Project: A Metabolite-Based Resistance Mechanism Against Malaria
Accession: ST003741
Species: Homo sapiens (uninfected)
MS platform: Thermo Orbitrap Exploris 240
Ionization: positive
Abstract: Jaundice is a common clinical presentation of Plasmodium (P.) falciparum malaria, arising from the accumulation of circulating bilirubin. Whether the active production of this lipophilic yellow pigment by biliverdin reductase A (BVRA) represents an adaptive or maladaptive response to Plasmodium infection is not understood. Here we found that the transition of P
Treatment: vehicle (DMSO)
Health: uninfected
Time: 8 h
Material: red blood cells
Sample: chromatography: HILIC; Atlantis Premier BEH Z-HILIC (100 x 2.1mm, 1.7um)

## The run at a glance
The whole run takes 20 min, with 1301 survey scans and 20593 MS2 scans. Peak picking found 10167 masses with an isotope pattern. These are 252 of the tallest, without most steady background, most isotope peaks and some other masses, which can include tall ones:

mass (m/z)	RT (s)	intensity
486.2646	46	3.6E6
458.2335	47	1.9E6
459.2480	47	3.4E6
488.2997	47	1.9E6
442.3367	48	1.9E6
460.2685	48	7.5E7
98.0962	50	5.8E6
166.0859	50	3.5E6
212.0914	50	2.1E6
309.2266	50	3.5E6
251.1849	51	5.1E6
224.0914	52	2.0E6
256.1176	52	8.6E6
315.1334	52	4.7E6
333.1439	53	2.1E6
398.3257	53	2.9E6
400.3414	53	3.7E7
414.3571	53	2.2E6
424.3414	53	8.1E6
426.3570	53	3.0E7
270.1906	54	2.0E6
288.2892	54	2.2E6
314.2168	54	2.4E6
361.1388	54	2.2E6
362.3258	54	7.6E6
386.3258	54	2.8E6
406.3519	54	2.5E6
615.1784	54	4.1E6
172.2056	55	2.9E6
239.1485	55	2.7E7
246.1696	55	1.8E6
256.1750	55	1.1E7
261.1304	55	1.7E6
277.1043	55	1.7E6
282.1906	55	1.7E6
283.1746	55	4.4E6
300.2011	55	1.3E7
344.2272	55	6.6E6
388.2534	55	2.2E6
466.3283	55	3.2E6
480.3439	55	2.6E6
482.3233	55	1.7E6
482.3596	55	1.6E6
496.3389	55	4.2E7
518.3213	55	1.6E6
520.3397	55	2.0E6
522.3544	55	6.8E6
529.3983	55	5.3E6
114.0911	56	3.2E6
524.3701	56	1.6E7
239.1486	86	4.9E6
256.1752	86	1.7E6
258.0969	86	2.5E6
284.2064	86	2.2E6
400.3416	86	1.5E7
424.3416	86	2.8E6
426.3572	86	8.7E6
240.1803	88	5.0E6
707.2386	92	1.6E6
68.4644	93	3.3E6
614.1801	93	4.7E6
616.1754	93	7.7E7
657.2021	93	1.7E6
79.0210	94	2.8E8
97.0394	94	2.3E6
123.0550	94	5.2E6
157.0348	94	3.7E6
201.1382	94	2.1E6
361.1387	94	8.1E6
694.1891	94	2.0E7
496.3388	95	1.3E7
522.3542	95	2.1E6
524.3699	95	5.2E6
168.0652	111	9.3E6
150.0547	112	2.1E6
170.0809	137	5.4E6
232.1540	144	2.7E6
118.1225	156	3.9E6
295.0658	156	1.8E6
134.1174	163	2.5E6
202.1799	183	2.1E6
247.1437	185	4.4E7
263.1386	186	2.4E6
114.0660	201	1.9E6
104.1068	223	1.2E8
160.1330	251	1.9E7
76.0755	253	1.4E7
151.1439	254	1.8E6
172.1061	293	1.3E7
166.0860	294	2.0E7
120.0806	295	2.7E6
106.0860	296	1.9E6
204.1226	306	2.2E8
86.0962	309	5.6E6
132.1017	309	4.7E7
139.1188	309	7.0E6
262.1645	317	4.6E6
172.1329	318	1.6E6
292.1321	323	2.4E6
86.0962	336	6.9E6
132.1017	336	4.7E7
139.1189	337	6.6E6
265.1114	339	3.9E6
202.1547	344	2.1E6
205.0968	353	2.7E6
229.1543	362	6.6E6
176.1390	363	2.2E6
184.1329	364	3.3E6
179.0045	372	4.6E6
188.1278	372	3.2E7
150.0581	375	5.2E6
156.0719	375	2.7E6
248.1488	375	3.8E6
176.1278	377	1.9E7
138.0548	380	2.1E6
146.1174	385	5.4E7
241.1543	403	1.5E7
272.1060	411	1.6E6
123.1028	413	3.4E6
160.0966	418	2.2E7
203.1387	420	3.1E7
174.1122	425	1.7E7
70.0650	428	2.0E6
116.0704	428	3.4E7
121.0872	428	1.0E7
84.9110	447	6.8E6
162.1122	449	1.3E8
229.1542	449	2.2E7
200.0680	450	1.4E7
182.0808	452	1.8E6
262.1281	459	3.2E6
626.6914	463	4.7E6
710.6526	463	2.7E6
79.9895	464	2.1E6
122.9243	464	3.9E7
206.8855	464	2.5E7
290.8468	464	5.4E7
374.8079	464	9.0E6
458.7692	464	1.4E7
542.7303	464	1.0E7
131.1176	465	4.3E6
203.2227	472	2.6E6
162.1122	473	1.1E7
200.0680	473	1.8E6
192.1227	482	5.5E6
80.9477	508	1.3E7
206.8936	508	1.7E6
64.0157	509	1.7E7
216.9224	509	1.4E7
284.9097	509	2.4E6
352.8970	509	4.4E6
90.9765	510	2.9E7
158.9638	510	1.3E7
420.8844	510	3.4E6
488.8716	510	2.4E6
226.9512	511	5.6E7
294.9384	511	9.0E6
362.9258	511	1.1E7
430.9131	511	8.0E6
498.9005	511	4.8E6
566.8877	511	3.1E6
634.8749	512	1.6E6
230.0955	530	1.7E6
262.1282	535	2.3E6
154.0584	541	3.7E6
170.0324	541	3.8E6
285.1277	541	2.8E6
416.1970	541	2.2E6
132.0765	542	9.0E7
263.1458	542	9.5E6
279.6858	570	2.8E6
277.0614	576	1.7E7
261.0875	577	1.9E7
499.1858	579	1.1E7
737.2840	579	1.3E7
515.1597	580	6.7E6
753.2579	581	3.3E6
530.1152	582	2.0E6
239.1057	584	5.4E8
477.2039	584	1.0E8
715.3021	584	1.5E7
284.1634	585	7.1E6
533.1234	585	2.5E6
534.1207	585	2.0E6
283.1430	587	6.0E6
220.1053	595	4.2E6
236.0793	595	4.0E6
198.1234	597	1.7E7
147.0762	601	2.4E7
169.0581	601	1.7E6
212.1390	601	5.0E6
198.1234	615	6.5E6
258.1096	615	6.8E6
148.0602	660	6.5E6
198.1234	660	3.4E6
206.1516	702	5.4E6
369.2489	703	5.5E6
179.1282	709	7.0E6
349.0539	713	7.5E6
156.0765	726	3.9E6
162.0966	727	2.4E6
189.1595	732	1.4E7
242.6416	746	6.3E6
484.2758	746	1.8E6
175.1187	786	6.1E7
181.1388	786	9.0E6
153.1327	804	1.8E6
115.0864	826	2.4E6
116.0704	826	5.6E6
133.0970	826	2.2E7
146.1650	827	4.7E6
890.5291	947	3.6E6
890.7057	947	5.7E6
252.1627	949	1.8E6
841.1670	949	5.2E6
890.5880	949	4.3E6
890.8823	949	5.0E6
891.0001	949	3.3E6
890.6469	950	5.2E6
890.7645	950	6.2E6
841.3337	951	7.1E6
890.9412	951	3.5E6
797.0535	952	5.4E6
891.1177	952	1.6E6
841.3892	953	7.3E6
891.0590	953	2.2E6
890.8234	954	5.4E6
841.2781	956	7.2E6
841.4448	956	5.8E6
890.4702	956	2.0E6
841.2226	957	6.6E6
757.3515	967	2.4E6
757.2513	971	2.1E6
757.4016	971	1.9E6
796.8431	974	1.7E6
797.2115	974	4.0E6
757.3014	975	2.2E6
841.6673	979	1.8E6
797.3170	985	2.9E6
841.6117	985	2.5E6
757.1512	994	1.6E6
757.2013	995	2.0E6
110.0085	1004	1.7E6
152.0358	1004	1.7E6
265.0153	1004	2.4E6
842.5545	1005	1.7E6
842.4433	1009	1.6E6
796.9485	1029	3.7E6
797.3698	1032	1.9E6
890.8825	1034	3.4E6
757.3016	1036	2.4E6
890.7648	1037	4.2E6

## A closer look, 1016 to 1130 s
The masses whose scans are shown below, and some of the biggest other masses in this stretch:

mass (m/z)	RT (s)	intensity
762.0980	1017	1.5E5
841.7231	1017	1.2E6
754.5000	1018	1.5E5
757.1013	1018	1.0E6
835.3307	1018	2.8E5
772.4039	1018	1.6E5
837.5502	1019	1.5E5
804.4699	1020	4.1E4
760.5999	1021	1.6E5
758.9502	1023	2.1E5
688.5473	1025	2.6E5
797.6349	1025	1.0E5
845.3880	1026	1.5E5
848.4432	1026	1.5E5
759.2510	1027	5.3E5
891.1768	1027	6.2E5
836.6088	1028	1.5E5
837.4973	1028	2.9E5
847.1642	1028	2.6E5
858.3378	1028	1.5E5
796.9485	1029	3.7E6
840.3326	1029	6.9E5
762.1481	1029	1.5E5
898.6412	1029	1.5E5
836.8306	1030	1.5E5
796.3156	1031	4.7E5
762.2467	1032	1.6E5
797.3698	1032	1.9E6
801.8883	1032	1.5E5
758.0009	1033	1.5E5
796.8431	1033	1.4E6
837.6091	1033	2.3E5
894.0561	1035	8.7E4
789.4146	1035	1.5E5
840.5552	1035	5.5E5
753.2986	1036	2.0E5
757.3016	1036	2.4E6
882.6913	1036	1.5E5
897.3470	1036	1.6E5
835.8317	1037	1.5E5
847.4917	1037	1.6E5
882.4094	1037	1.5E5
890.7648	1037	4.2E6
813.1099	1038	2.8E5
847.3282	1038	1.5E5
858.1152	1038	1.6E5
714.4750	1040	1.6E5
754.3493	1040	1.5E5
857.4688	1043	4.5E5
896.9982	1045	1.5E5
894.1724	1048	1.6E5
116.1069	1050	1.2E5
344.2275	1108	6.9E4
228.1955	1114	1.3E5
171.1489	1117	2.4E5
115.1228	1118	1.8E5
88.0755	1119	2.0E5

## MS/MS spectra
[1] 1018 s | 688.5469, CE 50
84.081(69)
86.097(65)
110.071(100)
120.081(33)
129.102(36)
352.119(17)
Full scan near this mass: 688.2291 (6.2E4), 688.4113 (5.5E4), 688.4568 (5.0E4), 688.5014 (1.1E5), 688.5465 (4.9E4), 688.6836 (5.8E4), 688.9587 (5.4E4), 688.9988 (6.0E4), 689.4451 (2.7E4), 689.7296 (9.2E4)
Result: By mass alone: 129.102 C6H13N2O+, 120.081 C8H10N+, 110.071 C5H8N3+, 86.097 C5H12N+, 84.081 C5H10N+. Commonly read as 120.081 (phenylalanine immonium), 110.071 (histidine immonium), 86.097 (leucine or isoleucine immonium), though other structures fit. No confident formula. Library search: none. The spectrum may be mixed.

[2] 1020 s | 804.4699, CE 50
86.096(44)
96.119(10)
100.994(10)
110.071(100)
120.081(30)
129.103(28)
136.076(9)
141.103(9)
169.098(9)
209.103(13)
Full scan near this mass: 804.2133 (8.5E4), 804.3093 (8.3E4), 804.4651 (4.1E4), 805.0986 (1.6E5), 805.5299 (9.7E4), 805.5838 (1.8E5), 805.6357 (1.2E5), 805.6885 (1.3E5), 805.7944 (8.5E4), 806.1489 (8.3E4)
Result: By mass alone: 136.076 C8H10NO+, 129.103 C6H13N2O+, 110.071 C5H8N3+, 86.096 C5H12N+. Commonly read as 110.071 (histidine immonium), 86.096 (leucine or isoleucine immonium), though other structures fit. No confident formula. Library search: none. The spectrum may be mixed.

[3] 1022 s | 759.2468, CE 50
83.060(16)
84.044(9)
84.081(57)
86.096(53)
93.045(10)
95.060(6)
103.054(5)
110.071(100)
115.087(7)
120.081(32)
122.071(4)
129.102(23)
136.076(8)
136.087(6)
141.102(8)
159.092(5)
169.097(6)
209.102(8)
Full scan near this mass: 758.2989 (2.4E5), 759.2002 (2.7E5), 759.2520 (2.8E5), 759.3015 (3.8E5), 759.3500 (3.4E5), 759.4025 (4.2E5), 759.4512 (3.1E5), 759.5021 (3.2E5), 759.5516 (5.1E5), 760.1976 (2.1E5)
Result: By mass alone: 169.097 C8H13N2O2+, 141.102 C7H13N2O+, 136.087 C7H10N3+, 136.076 C8H10NO+, 129.102 C6H13N2O+, 120.081 C8H10N+, 115.087 C5H11N2O+, 110.071 C5H8N3+, 103.054 C8H7+, 95.060 C5H7N2+, 93.045 C5H5N2+, 86.096 C5H12N+, 84.081 C5H10N+, 84.044 C4H6NO+, 83.060 C4H7N2+. Commonly read as 120.081 (phenylalanine immonium), 110.071 (histidine immonium), 86.096 (leucine or isoleucine immonium), though other structures fit. Ranked ion formulas (unconfirmed): C36H40N4NaO13+, score 0.11. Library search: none. The spectrum may be mixed.

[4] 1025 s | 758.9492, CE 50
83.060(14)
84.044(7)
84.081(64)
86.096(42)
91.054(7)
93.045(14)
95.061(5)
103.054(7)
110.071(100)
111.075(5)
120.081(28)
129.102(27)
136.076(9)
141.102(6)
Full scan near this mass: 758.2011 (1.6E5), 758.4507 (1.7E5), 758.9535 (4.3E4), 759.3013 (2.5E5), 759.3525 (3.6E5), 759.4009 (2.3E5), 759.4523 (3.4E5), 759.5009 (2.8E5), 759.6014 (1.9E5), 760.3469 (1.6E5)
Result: By mass alone: 141.102 C7H13N2O+, 136.076 C8H10NO+, 129.102 C6H13N2O+, 120.081 C8H10N+, 110.071 C5H8N3+, 103.054 C8H7+, 95.061 C5H7N2+, 93.045 C5H5N2+, 91.054 C7H7+, 86.096 C5H12N+, 84.081 C5H10N+, 84.044 C4H6NO+, 83.060 C4H7N2+. Commonly read as 120.081 (phenylalanine immonium), 110.071 (histidine immonium), 86.096 (leucine or isoleucine immonium), though other structures fit. No confident formula. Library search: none. The spectrum may be mixed.

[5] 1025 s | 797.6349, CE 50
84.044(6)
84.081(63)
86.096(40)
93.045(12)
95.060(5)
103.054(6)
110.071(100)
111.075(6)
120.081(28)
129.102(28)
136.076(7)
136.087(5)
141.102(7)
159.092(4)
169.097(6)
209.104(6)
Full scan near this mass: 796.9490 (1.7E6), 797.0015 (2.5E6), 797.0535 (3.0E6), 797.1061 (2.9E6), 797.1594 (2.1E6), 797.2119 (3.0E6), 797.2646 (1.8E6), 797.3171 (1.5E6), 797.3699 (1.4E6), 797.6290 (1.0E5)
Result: By mass alone: 169.097 C8H13N2O2+, 141.102 C7H13N2O+, 136.076 C8H10NO+, 129.102 C6H13N2O+, 120.081 C8H10N+, 110.071 C5H8N3+, 103.054 C8H7+, 95.060 C5H7N2+, 93.045 C5H5N2+, 86.096 C5H12N+, 84.081 C5H10N+, 84.044 C4H6NO+. Commonly read as 120.081 (phenylalanine immonium), 110.071 (histidine immonium), 86.096 (leucine or isoleucine immonium), though other structures fit. No confident formula. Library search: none. The spectrum may be mixed.

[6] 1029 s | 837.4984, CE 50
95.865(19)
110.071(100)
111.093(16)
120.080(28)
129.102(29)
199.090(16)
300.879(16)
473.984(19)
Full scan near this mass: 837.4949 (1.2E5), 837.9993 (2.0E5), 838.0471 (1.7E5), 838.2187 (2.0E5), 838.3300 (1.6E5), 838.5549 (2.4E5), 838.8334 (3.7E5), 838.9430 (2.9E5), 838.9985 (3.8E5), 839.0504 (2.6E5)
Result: By mass alone: 129.102 C6H13N2O+, 120.080 C8H10N+, 110.071 C5H8N3+. Commonly read as 120.080 (phenylalanine immonium), 110.071 (histidine immonium), though other structures fit. No confident formula. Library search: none. The spectrum may be mixed.

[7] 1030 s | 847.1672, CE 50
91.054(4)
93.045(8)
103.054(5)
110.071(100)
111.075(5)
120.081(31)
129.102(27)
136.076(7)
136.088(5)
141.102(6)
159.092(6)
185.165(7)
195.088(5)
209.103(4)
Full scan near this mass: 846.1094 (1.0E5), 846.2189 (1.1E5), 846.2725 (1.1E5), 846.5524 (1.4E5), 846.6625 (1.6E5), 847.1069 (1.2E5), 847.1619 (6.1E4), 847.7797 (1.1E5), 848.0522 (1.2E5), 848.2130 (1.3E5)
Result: By mass alone: 141.102 C7H13N2O+, 136.076 C8H10NO+, 129.102 C6H13N2O+, 120.081 C8H10N+, 110.071 C5H8N3+, 93.045 C5H5N2+. Commonly read as 120.081 (phenylalanine immonium), 110.071 (histidine immonium), though other structures fit. No confident formula. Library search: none. The spectrum may be mixed.

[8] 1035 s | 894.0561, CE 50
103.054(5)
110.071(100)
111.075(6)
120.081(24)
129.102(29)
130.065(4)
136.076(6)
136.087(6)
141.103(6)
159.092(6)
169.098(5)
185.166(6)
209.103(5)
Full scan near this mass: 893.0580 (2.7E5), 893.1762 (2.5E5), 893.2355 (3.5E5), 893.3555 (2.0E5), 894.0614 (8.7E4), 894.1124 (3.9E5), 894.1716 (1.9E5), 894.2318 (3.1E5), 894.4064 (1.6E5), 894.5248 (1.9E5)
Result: By mass alone: 159.092 C10H11N2+, 136.076 C8H10NO+, 129.102 C6H13N2O+, 120.081 C8H10N+, 110.071 C5H8N3+. Commonly read as 120.081 (phenylalanine immonium), 110.071 (histidine immonium), though other structures fit. No confident formula. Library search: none. The spectrum may be mixed.

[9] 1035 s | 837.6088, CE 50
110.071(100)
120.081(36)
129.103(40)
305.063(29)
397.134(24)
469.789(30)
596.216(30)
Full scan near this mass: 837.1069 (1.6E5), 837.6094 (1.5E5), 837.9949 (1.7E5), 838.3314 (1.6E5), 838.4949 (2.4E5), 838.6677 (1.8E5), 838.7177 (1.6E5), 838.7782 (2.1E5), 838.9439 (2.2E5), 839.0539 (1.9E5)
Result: By mass alone: 120.081 C8H10N+, 110.071 C5H8N3+. Commonly read as 120.081 (phenylalanine immonium), 110.071 (histidine immonium), though other structures fit. No confident formula. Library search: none. The spectrum may be mixed.

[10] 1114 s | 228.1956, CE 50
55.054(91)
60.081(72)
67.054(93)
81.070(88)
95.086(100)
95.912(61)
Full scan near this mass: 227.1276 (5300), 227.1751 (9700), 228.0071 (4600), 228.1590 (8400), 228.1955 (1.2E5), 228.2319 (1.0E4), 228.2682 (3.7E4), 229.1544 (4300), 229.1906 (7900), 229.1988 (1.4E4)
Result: Ion formula C13H26NO2+; adduct and structure open.
Peaks:
- 55.054: C4H7+ (C9H19NO2 lost)
- 60.081: C3H10N+ (C10H16O2 lost)
- 67.054: C5H7+ (C8H19NO2 lost)
- 81.070: C6H9+ (C7H17NO2 lost)
- 95.086: C7H11+ (C6H15NO2 lost)

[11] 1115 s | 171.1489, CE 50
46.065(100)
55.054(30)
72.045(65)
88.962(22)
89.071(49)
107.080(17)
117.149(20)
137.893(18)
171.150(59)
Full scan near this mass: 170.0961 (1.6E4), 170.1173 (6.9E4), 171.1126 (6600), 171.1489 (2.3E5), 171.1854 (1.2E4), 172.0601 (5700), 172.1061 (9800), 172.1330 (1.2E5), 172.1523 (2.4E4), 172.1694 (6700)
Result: Ion C9H19N2O+, likely [M+H]+ of C9H18N2O; structure open. Likely class: Organic carbonic acids and derivatives.
Peaks:
- 46.065: C2H8N+ (C7H11NO lost)
- 55.054: C4H7+ (C5H12N2O lost)
- 72.045: C3H6NO+ (C6H13N lost)
- 89.071: C3H9N2O+ (C6H10 lost)
- 171.150: precursor
Possible structures for C9H18N2O [M+H]+ (probability):
- 3-Cyclohexyl-1,1-dimethylurea, CN(C)C(=O)NC1CCCCC1 (0.30)
- something else (0.70)

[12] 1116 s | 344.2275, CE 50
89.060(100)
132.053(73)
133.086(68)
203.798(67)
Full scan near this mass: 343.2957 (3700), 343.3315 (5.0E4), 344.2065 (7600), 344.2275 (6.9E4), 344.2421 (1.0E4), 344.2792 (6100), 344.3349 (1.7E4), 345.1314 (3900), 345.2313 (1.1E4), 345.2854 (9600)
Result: Best structure, with high confidence: heptaethylene glycol, OCCOCCOCCOCCOCCOCCOCCO (C14H30O8, [M+NH4]+).
Peaks:
- 89.060: C4H9O2+
- 133.086: C6H13O3+
Possible structures for C14H30O8 [M+NH4]+ (probability):
- heptaethylene glycol, OCCOCCOCCOCCOCCOCCOCCO (0.92)
- something else (0.08)

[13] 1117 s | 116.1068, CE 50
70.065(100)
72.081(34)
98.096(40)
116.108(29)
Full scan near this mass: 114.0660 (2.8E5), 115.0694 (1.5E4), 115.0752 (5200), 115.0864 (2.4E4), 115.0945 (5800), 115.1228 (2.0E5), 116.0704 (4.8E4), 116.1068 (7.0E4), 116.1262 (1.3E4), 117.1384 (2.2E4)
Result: Ion formula C6H14NO+; adduct and structure open.
Peaks:
- 70.065: C4H8N+ (C2H6O lost)
- 72.081: C4H10N+ (C2H4O lost)
- 98.096: C6H12N+ (H2O lost)
- 116.108: precursor

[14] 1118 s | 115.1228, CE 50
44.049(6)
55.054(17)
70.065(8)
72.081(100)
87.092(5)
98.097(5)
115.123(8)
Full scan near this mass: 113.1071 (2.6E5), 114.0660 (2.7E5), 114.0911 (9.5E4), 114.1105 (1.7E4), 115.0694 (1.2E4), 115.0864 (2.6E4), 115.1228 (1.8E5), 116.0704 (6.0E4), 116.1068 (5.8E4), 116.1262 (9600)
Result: Ion C6H15N2+, likely [M+H]+ of C6H14N2; structure open.
Peaks:
- 44.049: C2H6N+ (C4H9N lost)
- 55.054: C4H7+ (C2H8N2 lost)
- 70.065: C4H8N+ (C2H7N lost)
- 72.081: C4H10N+ (C2H5N lost)
- 87.092: C4H11N2+ (C2H4 lost)
- 98.097: C6H12N+ (NH3 lost)
- 115.123: precursor
Possible structures for C6H14N2 [M+H]+ (probability):
- 2,4,5-trimethylimidazolidine, CC1NC(C)C(C)N1 (0.05)
- 2-methyl-1,3-diazepane, CC1NCCCCN1 (0.04)
- N'-ethenylbutane-1,4-diamine, C=CNCCCCN (0.04)
- 2-(aziridin-1-yl)-2-methylpropan-1-amine, CC(C)(CN)N1CC1 (0.03)
- something else (0.84)

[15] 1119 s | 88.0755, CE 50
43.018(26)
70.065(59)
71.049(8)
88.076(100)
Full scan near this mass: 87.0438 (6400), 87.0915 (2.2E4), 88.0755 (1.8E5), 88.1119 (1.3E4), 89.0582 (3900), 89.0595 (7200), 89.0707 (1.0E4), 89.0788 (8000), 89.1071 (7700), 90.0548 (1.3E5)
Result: Ion C4H10NO+, likely [M+H]+ of C4H9NO; structure open.
Peaks:
- 43.018: C2H3O+ (C2H7N lost)
- 70.065: C4H8N+ (H2O lost)
- 71.049: C4H7O+ (NH3 lost)
- 88.076: precursor
Possible structures for C4H9NO [M+H]+ (probability):
- 3-aminobutan-2-one, CC(=O)C(C)N (0.23)
- 4-iminobutan-2-ol, CC(O)CC=N (0.03)
- something else (0.74)

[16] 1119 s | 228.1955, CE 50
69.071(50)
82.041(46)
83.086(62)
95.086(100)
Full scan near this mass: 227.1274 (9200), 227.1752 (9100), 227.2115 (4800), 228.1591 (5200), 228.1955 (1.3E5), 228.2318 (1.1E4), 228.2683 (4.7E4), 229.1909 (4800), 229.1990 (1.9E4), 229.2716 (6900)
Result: Ion formula C13H26NO2+; adduct and structure open.
Peaks:
- 69.071: C5H9+ (C8H17NO2 lost)
- 83.086: C6H11+ (C7H15NO2 lost)
- 95.086: C7H11+ (C6H15NO2 lost)

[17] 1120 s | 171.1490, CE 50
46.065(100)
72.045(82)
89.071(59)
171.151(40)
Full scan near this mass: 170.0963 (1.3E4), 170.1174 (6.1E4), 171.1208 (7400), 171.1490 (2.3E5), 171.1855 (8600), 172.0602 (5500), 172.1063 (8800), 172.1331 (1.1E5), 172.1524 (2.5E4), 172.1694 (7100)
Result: Best structure, with high confidence: 3-Cyclohexyl-1,1-dimethylurea, CN(C)C(=O)NC1CCCCC1 (C9H18N2O, [M+H]+). Likely class: Organic carbonic acids and derivatives.
Peaks:
- 46.065: C2H8N+ (C7H11NO lost)
- 72.045: C3H6NO+ (C6H13N lost)
- 89.071: C3H9N2O+ (C6H10 lost)
- 171.151: precursor
Possible structures for C9H18N2O [M+H]+ (probability):
- 3-Cyclohexyl-1,1-dimethylurea, CN(C)C(=O)NC1CCCCC1 (0.90)
- something else (0.10)

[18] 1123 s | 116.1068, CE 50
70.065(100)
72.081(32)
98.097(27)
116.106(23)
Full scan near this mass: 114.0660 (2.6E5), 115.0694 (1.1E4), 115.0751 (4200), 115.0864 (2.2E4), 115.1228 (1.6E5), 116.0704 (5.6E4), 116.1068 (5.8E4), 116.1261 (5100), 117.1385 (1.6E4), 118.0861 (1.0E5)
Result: Ion formula C6H14NO+; adduct and structure open.
Peaks:
- 70.065: C4H8N+ (C2H6O lost)
- 72.081: C4H10N+ (C2H4O lost)
- 98.097: C6H12N+ (H2O lost)
- 116.106: precursor

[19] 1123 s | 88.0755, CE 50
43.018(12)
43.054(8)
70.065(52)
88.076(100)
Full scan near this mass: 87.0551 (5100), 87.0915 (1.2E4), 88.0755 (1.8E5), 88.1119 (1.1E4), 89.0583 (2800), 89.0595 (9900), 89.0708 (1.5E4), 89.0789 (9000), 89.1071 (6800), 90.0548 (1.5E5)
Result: Ion C4H10NO+, likely [M+H]+ of C4H9NO; structure open.
Peaks:
- 43.018: C2H3O+ (C2H7N lost)
- 43.054: C3H7+ (CH3NO lost)
- 70.065: C4H8N+ (H2O lost)
- 88.076: precursor
Possible structures for C4H9NO [M+H]+ (probability):
- 3-aminobutan-2-one, CC(=O)C(C)N (0.19)
- something else (0.81)

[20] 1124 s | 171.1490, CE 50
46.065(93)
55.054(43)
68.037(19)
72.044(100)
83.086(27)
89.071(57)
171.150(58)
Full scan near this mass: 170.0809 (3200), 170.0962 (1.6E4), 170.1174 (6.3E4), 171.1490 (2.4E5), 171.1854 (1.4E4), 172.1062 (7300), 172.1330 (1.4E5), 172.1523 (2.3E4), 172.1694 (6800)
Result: Best structure, with high confidence: 3-Cyclohexyl-1,1-dimethylurea, CN(C)C(=O)NC1CCCCC1 (C9H18N2O, [M+H]+).
Peaks:
- 46.065: C2H8N+ (C7H11NO lost)
- 55.054: C4H7+ (C5H12N2O lost)
- 72.044: C3H6NO+ (C6H13N lost)
- 83.086: C6H11+ (C3H8N2O lost)
- 89.071: C3H9N2O+ (C6H10 lost)
- 171.150: precursor
Possible structures for C9H18N2O [M+H]+ (probability):
- 3-Cyclohexyl-1,1-dimethylurea, CN(C)C(=O)NC1CCCCC1 (0.92)
- something else (0.08)

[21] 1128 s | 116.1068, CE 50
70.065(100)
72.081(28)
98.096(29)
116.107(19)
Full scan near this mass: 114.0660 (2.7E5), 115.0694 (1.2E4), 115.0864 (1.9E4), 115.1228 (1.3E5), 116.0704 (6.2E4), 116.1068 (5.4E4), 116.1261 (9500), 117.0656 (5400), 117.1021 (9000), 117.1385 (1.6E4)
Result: Ion formula C6H14NO+; adduct and structure open.
Peaks:
- 70.065: C4H8N+ (C2H6O lost)
- 72.081: C4H10N+ (C2H4O lost)
- 98.096: C6H12N+ (H2O lost)
- 116.107: precursor

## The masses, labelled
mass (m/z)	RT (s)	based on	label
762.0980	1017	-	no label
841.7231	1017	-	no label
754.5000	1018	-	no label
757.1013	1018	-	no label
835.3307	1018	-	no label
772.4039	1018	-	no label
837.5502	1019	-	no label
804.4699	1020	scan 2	no label
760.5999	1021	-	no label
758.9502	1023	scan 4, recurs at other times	no label (perhaps background, or a peak's tail)
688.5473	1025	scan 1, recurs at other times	no label (perhaps background, or a peak's tail)
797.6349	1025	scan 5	no label
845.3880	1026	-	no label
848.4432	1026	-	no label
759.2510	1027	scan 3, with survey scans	probably an isotope peak of 757.2515
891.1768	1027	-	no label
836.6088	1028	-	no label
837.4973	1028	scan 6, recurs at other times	no label (perhaps background, or a peak's tail)
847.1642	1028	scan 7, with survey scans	probably an isotope peak of 845.1658
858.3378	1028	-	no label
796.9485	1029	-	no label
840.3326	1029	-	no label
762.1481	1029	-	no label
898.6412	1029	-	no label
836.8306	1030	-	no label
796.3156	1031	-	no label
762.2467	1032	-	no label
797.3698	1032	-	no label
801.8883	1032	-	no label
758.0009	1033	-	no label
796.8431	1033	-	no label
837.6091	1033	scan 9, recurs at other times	no label (perhaps background, or a peak's tail)
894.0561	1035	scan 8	no label
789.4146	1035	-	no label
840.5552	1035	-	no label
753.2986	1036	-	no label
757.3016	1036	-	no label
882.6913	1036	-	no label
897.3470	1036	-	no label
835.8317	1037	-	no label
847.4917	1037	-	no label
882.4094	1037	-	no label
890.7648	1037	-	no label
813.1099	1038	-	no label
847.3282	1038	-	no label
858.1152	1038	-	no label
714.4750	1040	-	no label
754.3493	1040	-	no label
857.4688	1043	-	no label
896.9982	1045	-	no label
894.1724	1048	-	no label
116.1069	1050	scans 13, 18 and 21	C6H14NO+
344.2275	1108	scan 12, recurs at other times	heptaethylene glycol, C14H30O8 [M+NH4]+, usually a lab contaminant (perhaps background, or a peak's tail)
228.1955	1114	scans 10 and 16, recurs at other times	C13H26NO2+ (perhaps background, or a peak's tail)
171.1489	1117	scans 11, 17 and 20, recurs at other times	3-Cyclohexyl-1,1-dimethylurea, C9H18N2O [M+H]+ (perhaps background, or a peak's tail)
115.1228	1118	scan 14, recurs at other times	probably C6H14N2 [M+H]+ (perhaps background, or a peak's tail)
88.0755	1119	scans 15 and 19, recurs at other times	probably C4H9NO [M+H]+ (perhaps background, or a peak's tail)